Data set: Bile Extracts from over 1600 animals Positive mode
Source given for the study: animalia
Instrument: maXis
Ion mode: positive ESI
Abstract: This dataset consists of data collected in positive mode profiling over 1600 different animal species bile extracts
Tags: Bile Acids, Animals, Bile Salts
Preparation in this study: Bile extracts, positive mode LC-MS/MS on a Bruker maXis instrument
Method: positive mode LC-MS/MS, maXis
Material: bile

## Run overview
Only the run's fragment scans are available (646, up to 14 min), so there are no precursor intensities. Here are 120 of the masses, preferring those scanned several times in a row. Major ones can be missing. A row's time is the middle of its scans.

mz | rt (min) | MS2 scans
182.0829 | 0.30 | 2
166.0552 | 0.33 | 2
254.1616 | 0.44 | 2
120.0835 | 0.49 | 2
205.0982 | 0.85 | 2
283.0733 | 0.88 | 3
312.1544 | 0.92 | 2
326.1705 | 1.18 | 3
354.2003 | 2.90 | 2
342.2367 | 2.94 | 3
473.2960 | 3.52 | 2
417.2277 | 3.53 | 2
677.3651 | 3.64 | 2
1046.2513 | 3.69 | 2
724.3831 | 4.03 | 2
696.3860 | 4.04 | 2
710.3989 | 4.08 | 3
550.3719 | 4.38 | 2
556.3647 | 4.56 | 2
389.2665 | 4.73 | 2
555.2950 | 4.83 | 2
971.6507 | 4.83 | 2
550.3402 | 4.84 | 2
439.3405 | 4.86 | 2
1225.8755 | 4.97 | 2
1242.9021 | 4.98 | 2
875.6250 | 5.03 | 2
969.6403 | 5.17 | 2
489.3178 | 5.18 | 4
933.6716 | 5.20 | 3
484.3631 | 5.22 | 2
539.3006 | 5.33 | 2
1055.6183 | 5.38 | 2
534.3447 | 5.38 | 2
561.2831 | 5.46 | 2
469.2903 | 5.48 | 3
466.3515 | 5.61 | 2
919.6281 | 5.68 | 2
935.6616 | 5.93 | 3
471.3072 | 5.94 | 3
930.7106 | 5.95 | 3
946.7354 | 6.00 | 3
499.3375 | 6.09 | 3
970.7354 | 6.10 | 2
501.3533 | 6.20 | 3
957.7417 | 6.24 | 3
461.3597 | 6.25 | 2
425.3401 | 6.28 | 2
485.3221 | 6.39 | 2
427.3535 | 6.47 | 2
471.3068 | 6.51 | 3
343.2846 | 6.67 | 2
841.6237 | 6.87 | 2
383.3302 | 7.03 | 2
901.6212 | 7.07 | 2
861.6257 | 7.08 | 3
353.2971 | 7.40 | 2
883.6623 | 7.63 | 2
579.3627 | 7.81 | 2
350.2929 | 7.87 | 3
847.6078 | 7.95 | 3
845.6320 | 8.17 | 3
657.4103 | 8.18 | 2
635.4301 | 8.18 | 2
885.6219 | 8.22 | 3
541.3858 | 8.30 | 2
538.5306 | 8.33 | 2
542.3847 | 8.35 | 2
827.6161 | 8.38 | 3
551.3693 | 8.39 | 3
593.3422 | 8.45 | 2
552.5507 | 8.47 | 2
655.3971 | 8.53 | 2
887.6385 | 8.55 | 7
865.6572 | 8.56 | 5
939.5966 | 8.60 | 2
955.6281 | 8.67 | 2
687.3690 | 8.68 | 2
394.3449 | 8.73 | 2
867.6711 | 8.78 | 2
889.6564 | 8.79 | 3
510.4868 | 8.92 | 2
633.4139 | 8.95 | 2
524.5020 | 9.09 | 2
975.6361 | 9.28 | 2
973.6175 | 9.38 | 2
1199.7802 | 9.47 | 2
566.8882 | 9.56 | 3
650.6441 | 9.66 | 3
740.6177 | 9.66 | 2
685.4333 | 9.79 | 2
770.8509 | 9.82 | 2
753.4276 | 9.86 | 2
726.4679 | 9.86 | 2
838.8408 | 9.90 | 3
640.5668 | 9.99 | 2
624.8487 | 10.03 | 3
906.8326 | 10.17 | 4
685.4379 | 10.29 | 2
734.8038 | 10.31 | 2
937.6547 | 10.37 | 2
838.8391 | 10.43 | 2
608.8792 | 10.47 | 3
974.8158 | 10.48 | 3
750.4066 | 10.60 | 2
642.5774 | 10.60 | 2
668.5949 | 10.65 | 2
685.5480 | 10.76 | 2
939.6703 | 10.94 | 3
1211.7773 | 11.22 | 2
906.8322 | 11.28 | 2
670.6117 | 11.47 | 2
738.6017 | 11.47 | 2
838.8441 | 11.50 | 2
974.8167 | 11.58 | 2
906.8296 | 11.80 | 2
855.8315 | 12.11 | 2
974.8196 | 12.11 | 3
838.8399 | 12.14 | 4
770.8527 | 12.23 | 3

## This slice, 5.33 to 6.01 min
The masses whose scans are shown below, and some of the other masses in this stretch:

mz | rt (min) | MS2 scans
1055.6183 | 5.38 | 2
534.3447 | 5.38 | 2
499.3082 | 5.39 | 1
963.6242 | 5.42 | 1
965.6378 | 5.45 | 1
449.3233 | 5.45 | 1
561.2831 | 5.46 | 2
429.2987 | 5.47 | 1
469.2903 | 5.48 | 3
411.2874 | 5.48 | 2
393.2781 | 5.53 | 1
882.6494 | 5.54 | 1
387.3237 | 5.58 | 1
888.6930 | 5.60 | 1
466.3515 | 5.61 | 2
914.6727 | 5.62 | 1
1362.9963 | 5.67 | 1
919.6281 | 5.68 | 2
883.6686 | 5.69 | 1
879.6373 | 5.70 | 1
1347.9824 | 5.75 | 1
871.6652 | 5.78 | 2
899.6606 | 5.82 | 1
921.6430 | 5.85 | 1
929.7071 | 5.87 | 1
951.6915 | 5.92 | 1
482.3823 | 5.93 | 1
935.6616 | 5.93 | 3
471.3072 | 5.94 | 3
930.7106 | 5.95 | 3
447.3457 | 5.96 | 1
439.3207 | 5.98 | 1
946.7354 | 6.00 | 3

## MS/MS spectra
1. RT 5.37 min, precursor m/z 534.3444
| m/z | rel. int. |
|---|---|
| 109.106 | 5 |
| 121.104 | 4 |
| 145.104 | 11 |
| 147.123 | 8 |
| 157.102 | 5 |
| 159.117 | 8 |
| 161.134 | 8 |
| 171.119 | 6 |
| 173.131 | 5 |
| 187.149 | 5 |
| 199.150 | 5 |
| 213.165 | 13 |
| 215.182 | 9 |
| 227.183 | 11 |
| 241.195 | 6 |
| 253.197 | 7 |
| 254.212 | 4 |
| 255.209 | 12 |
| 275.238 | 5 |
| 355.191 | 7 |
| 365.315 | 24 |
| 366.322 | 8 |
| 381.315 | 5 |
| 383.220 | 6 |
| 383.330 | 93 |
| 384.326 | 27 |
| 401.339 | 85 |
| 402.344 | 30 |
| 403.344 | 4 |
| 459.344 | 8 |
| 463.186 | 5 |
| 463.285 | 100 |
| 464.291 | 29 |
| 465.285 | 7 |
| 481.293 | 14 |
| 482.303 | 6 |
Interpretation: The ion is C27H52NO7S+.

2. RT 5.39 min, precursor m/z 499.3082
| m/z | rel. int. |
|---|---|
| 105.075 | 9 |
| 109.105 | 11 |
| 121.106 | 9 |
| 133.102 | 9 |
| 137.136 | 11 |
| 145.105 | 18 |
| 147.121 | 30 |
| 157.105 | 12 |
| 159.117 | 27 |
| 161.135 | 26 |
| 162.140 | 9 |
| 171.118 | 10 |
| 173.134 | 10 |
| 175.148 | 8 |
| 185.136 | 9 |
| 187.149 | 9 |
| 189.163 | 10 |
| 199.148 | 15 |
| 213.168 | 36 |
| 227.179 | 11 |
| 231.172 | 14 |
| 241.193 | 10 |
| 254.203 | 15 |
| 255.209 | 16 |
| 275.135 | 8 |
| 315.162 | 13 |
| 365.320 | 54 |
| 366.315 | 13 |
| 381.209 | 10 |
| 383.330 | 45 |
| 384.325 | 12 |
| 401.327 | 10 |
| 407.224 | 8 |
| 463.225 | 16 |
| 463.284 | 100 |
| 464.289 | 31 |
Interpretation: Best ion formula, uncertain: C27H47O6S+.

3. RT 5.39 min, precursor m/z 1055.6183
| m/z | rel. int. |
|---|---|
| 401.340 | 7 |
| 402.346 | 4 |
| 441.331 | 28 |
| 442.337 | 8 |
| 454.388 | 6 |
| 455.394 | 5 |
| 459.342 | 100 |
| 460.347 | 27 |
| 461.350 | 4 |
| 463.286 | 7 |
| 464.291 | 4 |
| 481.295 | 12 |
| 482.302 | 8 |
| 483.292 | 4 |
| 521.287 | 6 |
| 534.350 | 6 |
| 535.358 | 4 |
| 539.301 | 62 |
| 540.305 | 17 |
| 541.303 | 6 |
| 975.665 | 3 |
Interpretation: Best ion formula, uncertain: C54H96NaO14S2+.

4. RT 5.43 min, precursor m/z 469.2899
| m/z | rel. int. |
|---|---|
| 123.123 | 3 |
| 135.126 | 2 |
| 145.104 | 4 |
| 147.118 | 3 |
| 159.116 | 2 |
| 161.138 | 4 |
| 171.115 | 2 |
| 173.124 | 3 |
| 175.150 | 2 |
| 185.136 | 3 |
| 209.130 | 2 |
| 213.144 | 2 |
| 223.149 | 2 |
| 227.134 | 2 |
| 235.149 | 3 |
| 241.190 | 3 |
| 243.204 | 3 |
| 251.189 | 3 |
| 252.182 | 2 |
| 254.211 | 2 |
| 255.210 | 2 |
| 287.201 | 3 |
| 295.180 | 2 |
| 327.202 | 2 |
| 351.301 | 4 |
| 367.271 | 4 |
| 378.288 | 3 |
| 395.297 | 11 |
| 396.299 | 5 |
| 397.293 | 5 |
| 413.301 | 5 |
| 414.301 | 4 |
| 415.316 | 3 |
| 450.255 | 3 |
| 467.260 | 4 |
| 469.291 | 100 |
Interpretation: Best ion formula, uncertain: C27H42NaO5+. This ion alone may not settle the call.

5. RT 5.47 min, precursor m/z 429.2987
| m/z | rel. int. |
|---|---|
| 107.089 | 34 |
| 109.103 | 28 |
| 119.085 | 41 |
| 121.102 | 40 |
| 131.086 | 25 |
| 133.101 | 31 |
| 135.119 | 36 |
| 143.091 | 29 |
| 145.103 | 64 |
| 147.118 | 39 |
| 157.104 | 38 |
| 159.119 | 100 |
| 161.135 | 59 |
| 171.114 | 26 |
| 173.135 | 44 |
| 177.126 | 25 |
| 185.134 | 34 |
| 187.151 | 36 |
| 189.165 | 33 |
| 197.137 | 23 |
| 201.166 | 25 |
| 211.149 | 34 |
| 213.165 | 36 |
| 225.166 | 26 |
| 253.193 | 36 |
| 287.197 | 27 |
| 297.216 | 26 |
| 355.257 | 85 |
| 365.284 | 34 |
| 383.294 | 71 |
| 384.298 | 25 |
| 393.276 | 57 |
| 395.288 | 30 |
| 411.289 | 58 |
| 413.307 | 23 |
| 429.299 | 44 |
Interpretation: The ion is C27H41O4+.

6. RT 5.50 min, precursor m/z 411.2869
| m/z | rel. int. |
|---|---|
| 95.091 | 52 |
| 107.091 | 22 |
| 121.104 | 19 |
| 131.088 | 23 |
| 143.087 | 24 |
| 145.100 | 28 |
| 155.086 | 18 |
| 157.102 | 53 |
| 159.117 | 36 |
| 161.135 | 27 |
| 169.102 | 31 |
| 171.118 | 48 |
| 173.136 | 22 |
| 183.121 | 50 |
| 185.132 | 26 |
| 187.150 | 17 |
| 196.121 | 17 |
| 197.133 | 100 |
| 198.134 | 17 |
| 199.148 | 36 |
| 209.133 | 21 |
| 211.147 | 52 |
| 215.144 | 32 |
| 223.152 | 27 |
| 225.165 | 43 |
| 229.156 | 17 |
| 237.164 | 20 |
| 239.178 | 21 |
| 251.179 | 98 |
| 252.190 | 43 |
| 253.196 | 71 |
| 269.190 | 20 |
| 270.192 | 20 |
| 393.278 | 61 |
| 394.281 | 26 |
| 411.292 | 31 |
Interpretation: Best ion formula, uncertain: C27H39O3+. This ion alone may not settle the call.
Peak assignments:
- 143.087 C11H11+
- 145.100 C11H13+
- 155.086 C12H11+
- 157.102 C12H13+
- 159.117 C12H15+
- 169.102 C13H13+
- 171.118 C13H15+
- 185.132 C14H17+
- 187.150 C14H19+
- 197.133 C15H17+
- 199.148 C15H19+
- 209.133 C16H17+
- 215.144 C15H19O+
- 225.165 C17H21+
- 237.164 C18H21+
- 251.179 C19H23+
- 253.196 C19H25+
- 269.190 C19H25O+
- 393.278 C27H37O2+ (H2O lost)
- 411.292 C27H39O3+ (precursor)

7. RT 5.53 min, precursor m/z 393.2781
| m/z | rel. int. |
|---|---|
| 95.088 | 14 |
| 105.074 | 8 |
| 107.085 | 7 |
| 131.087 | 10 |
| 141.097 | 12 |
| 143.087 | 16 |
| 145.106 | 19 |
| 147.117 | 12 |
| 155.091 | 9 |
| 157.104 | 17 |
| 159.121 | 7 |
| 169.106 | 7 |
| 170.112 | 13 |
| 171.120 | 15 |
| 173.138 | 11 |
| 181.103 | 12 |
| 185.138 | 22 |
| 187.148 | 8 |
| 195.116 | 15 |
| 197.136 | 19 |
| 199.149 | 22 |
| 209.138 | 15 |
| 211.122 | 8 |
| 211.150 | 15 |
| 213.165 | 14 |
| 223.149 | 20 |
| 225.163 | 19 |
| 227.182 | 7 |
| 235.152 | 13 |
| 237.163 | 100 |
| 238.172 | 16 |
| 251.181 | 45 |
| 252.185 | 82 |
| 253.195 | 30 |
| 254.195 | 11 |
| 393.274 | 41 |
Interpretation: Best ion formula, uncertain: C27H37O2+. May be an in-source fragment.
Peak assignments:
- 107.085 C8H11+
- 131.087 C10H11+
- 143.087 C11H11+
- 147.117 C11H15+
- 181.103 C14H13+
- 187.148 C14H19+
- 195.116 C15H15+
- 199.149 C15H19+
- 211.150 C16H19+
- 213.165 C16H21+
- 223.149 C17H19+
- 225.163 C17H21+
- 227.182 C17H23+
- 237.163 C18H21+
- 251.181 C19H23+
- 253.195 C19H25+

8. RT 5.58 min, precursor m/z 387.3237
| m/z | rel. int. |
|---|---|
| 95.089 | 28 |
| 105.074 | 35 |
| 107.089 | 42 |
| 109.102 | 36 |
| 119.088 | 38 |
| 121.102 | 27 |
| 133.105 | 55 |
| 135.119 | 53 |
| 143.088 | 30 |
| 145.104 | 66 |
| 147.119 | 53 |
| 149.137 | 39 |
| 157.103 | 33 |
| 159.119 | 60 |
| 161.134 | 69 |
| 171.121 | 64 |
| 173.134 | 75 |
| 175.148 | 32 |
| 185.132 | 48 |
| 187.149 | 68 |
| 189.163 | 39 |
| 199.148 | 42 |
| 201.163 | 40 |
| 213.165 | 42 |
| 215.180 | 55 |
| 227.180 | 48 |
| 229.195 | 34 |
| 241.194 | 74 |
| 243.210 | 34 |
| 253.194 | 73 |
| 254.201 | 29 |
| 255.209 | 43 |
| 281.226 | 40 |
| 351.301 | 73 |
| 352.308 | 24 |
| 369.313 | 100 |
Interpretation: The ion is C26H43O2+. This scan alone may not settle the call.

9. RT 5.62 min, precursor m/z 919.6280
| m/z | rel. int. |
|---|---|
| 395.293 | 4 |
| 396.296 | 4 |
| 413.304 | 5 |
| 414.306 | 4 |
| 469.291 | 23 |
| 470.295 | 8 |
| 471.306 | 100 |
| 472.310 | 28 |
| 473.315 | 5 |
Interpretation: The ion is C54H88NaO10+. Likely class: Steroids and steroid derivatives.

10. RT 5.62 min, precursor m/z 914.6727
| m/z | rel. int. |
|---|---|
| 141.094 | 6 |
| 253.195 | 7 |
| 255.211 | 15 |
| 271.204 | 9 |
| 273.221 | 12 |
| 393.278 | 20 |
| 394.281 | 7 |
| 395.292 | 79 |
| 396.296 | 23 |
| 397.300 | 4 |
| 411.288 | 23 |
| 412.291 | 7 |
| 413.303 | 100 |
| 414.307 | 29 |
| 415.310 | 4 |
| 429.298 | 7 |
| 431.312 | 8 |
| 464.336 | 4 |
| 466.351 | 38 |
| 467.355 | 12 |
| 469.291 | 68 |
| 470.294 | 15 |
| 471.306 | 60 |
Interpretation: C54H92NO10+; most likely C27H44O5 as [2M+NH4]+. No structure assigned. Likely class: Steroids and steroid derivatives. This ion alone may not settle the call.
Peak assignments:
- 253.195 C19H25+
- 255.211 C19H27+
- 271.204 C19H27O+
- 273.221 C19H29O+
- 393.278 C27H37O2+
- 395.292 C27H39O2+
- 411.288 C27H39O3+
- 413.303 C27H41O3+
- 429.298 C27H41O4+
- 469.291 C36H37+
- 471.306 C36H39+

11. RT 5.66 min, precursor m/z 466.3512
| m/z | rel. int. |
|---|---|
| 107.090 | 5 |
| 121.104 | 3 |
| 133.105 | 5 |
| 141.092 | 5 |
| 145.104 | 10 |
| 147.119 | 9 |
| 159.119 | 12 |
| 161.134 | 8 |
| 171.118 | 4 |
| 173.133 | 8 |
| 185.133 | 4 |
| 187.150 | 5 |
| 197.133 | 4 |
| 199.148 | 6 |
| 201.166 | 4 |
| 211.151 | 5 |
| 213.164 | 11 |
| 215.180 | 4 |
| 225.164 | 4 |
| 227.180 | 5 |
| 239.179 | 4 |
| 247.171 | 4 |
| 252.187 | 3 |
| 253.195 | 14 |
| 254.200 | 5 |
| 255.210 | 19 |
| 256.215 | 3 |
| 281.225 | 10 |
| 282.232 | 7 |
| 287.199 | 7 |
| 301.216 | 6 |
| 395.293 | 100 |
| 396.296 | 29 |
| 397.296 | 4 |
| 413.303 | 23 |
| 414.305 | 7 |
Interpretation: Elutes with scan 10, and the two masses fit one molecule, C27H44O5, as [2M+NH4]+ there and [M+NH4]+ here. That would make the ion C27H48NO5+.
Chance of each structure for C27H44O5 [M+NH4]+:
- CC(=CCCC(C)C1CCC2C3C(O)CC4CC(O)CCC4(C)C3CC(O)C12C)C(=O)O: 0.31
- C=CCC1C(O)C2C(CC(O)C3(C)C(C(C)CCC(=O)O)CCC23)C2(C)CCC(O)CC12: 0.07
- other: 0.62
Peak assignments:
- 141.092 C8H13O2+
- 161.134 C12H17+
- 173.133 C13H17+
- 187.150 C14H19+
- 197.133 C15H17+
- 199.148 C15H19+
- 213.164 C16H21+
- 215.180 C16H23+
- 227.180 C17H23+
- 247.171 C16H23O2+
- 253.195 C19H25+
- 255.210 C19H27+
- 395.293 C27H39O2+
- 413.303 C27H41O3+ (2 H2O + NH3 lost)

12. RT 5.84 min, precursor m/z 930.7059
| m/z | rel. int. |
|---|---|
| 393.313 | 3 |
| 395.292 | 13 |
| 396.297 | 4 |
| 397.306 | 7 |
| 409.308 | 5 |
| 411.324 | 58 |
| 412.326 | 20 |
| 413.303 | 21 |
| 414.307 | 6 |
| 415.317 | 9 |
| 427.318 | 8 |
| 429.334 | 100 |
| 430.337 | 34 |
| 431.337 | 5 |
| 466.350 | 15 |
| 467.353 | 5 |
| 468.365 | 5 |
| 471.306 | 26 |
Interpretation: Best ion formula, uncertain: C56H97O10+. The selected precursor is its M+1 isotope peak.

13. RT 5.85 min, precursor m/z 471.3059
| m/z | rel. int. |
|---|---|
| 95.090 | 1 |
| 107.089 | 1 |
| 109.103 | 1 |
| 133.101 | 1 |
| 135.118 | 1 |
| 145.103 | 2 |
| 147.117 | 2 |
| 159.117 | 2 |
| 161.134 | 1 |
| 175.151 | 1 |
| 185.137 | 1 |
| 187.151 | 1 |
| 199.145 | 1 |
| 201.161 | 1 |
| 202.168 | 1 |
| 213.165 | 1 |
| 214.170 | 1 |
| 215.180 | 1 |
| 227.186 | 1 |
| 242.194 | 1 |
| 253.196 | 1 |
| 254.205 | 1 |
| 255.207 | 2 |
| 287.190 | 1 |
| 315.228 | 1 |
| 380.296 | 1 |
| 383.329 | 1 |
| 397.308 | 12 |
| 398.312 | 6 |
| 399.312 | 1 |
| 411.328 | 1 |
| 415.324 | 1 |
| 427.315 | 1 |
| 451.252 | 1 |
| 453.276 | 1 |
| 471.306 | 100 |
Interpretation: Best ion formula, uncertain: C27H44NaO5+. This ion alone may not settle the call.
Peak assignments:
- 133.101 C10H13+
- 135.118 C10H15+
- 147.117 C11H15+
- 159.117 C12H15+
- 161.134 C12H17+
- 213.165 C16H21+
- 215.180 C16H23+
- 315.228 C19H32NaO2+
- 397.308 C25H42NaO2+ (C2H2O3 lost)
- 471.306 C27H44NaO5+ (precursor)

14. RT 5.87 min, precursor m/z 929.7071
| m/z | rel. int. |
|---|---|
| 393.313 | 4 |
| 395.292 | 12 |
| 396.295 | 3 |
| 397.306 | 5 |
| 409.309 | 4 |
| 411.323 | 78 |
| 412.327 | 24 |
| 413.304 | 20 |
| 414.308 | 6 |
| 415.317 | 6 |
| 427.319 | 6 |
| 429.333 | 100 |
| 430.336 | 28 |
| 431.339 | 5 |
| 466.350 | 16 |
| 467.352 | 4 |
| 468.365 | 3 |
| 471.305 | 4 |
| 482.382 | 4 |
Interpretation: Best ion formula, uncertain: C56H97O10+.

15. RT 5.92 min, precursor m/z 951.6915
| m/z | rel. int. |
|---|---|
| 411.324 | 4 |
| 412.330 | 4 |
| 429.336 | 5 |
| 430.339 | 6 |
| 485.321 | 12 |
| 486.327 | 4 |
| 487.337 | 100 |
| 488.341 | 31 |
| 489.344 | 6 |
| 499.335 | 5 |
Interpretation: Best ion formula, uncertain: C56H96NaO10+. This ion alone may not settle the call.

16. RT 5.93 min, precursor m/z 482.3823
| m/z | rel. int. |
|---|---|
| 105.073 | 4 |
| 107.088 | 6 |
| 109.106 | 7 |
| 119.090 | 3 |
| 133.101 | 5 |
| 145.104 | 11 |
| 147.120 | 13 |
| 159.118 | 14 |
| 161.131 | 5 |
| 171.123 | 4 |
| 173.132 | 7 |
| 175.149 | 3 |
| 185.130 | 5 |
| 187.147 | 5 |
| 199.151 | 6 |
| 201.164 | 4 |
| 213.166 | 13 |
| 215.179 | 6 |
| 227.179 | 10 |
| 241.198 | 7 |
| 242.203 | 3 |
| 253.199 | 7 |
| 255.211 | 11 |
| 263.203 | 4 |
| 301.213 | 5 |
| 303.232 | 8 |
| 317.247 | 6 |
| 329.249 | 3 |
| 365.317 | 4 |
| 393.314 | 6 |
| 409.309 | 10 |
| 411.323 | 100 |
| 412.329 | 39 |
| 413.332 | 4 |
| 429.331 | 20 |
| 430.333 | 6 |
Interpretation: Best ion formula, uncertain: C28H52NO5+. This ion alone may not settle the call.

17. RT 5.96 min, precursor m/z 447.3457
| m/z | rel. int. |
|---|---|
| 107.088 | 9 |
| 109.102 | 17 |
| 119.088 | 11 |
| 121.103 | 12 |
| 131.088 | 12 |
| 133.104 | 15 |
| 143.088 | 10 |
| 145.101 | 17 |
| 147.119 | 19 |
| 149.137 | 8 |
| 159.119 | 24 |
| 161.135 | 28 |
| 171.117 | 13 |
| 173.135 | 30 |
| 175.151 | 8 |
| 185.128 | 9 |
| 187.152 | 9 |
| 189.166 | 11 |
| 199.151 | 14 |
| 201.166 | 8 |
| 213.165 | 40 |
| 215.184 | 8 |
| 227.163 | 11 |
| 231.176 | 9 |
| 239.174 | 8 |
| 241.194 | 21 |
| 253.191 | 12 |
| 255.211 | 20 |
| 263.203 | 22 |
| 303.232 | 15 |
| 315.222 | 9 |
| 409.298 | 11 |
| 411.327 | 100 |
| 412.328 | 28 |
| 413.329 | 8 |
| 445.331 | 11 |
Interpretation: The ion is C28H47O4+. Likely class: Steroids and steroid derivatives.
Peak assignments:
- 109.102 C8H13+
- 145.101 C11H13+
- 171.117 C13H15+
- 189.166 C14H21+
- 201.166 C15H21+
- 213.165 C16H21+
- 231.176 C16H23O+
- 241.194 C18H25+
- 255.211 C19H27+
- 263.203 C17H27O2+
- 303.232 C20H31O2+
- 411.327 C28H43O2+ (2 H2O lost)

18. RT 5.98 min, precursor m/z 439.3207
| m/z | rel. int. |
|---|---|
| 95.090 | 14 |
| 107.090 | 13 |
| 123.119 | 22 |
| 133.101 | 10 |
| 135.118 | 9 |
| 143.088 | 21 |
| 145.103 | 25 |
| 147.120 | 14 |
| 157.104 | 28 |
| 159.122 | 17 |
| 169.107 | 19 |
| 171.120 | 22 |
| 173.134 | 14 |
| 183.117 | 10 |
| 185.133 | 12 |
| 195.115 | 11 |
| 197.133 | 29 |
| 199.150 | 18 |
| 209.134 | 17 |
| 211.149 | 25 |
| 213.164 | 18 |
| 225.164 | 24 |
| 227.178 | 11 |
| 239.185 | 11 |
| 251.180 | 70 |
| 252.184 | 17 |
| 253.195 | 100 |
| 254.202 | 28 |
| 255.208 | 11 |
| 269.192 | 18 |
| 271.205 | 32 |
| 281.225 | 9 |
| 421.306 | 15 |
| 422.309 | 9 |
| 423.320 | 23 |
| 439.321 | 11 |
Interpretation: Best ion formula, uncertain: C29H43O3+.
Peak assignments:
- 133.101 C10H13+
- 135.118 C10H15+
- 173.134 C13H17+
- 183.117 C14H15+
- 185.133 C14H17+
- 197.133 C15H17+
- 199.150 C15H19+
- 209.134 C16H17+
- 211.149 C16H19+
- 213.164 C16H21+
- 225.164 C17H21+
- 227.178 C17H23+
- 251.180 C19H23+
- 253.195 C19H25+
- 269.192 C19H25O+
- 271.205 C19H27O+
- 281.225 C21H29+
- 439.321 C29H43O3+ (precursor)

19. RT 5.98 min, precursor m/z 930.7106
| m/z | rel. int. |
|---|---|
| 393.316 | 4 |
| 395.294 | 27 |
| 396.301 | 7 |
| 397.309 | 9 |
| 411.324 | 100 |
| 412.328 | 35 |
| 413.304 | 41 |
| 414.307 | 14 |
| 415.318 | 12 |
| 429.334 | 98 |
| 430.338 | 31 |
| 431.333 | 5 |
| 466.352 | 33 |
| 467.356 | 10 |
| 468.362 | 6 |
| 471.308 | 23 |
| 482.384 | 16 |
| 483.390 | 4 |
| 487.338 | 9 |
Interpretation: Best ion formula, uncertain: C56H97O10+. The selected precursor is its M+1 isotope peak.

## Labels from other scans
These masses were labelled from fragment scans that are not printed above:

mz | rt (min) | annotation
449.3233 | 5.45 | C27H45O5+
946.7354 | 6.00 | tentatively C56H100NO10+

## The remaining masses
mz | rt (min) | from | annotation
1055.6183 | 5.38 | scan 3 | tentatively C54H96NaO14S2+
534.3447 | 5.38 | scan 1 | probably C27H52NO7S+
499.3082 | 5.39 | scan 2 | tentatively C27H47O6S+
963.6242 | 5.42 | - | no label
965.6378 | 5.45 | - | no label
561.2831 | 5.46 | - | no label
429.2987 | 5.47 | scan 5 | probably C27H41O4+
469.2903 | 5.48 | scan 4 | tentatively C27H42NaO5+
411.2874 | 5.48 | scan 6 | tentatively C27H39O3+
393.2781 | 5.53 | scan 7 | tentatively C27H37O2+
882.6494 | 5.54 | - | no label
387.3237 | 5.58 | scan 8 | probably C26H43O2+
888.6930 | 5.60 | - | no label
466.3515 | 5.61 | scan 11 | probably C27H44O5 [M+NH4]+
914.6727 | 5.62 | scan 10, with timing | probably [2M+NH4]+ of the molecule that gives 466.3515 (C27H44O5)
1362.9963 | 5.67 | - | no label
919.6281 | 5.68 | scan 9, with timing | probably [2M+Na]+ of the molecule that gives 466.3515 (C27H44O5)
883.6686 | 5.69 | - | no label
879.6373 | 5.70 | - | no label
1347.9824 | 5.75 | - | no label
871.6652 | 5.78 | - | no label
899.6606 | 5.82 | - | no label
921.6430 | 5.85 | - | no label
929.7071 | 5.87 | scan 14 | tentatively C56H97O10+
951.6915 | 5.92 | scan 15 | tentatively C56H96NaO10+
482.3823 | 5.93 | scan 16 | tentatively C28H52NO5+
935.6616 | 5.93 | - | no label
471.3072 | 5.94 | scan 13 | tentatively C27H44NaO5+
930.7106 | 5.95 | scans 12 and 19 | perhaps an isotope peak of C56H97O10+
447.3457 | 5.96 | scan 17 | C28H47O4+
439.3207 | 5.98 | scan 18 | tentatively C29H43O3+

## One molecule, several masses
- At 5.61 min, 3 masses probably come from one molecule, C27H44O5: 466.3515 [M+NH4]+, 919.6281 [2M+Na]+ and 914.6727 [2M+NH4]+.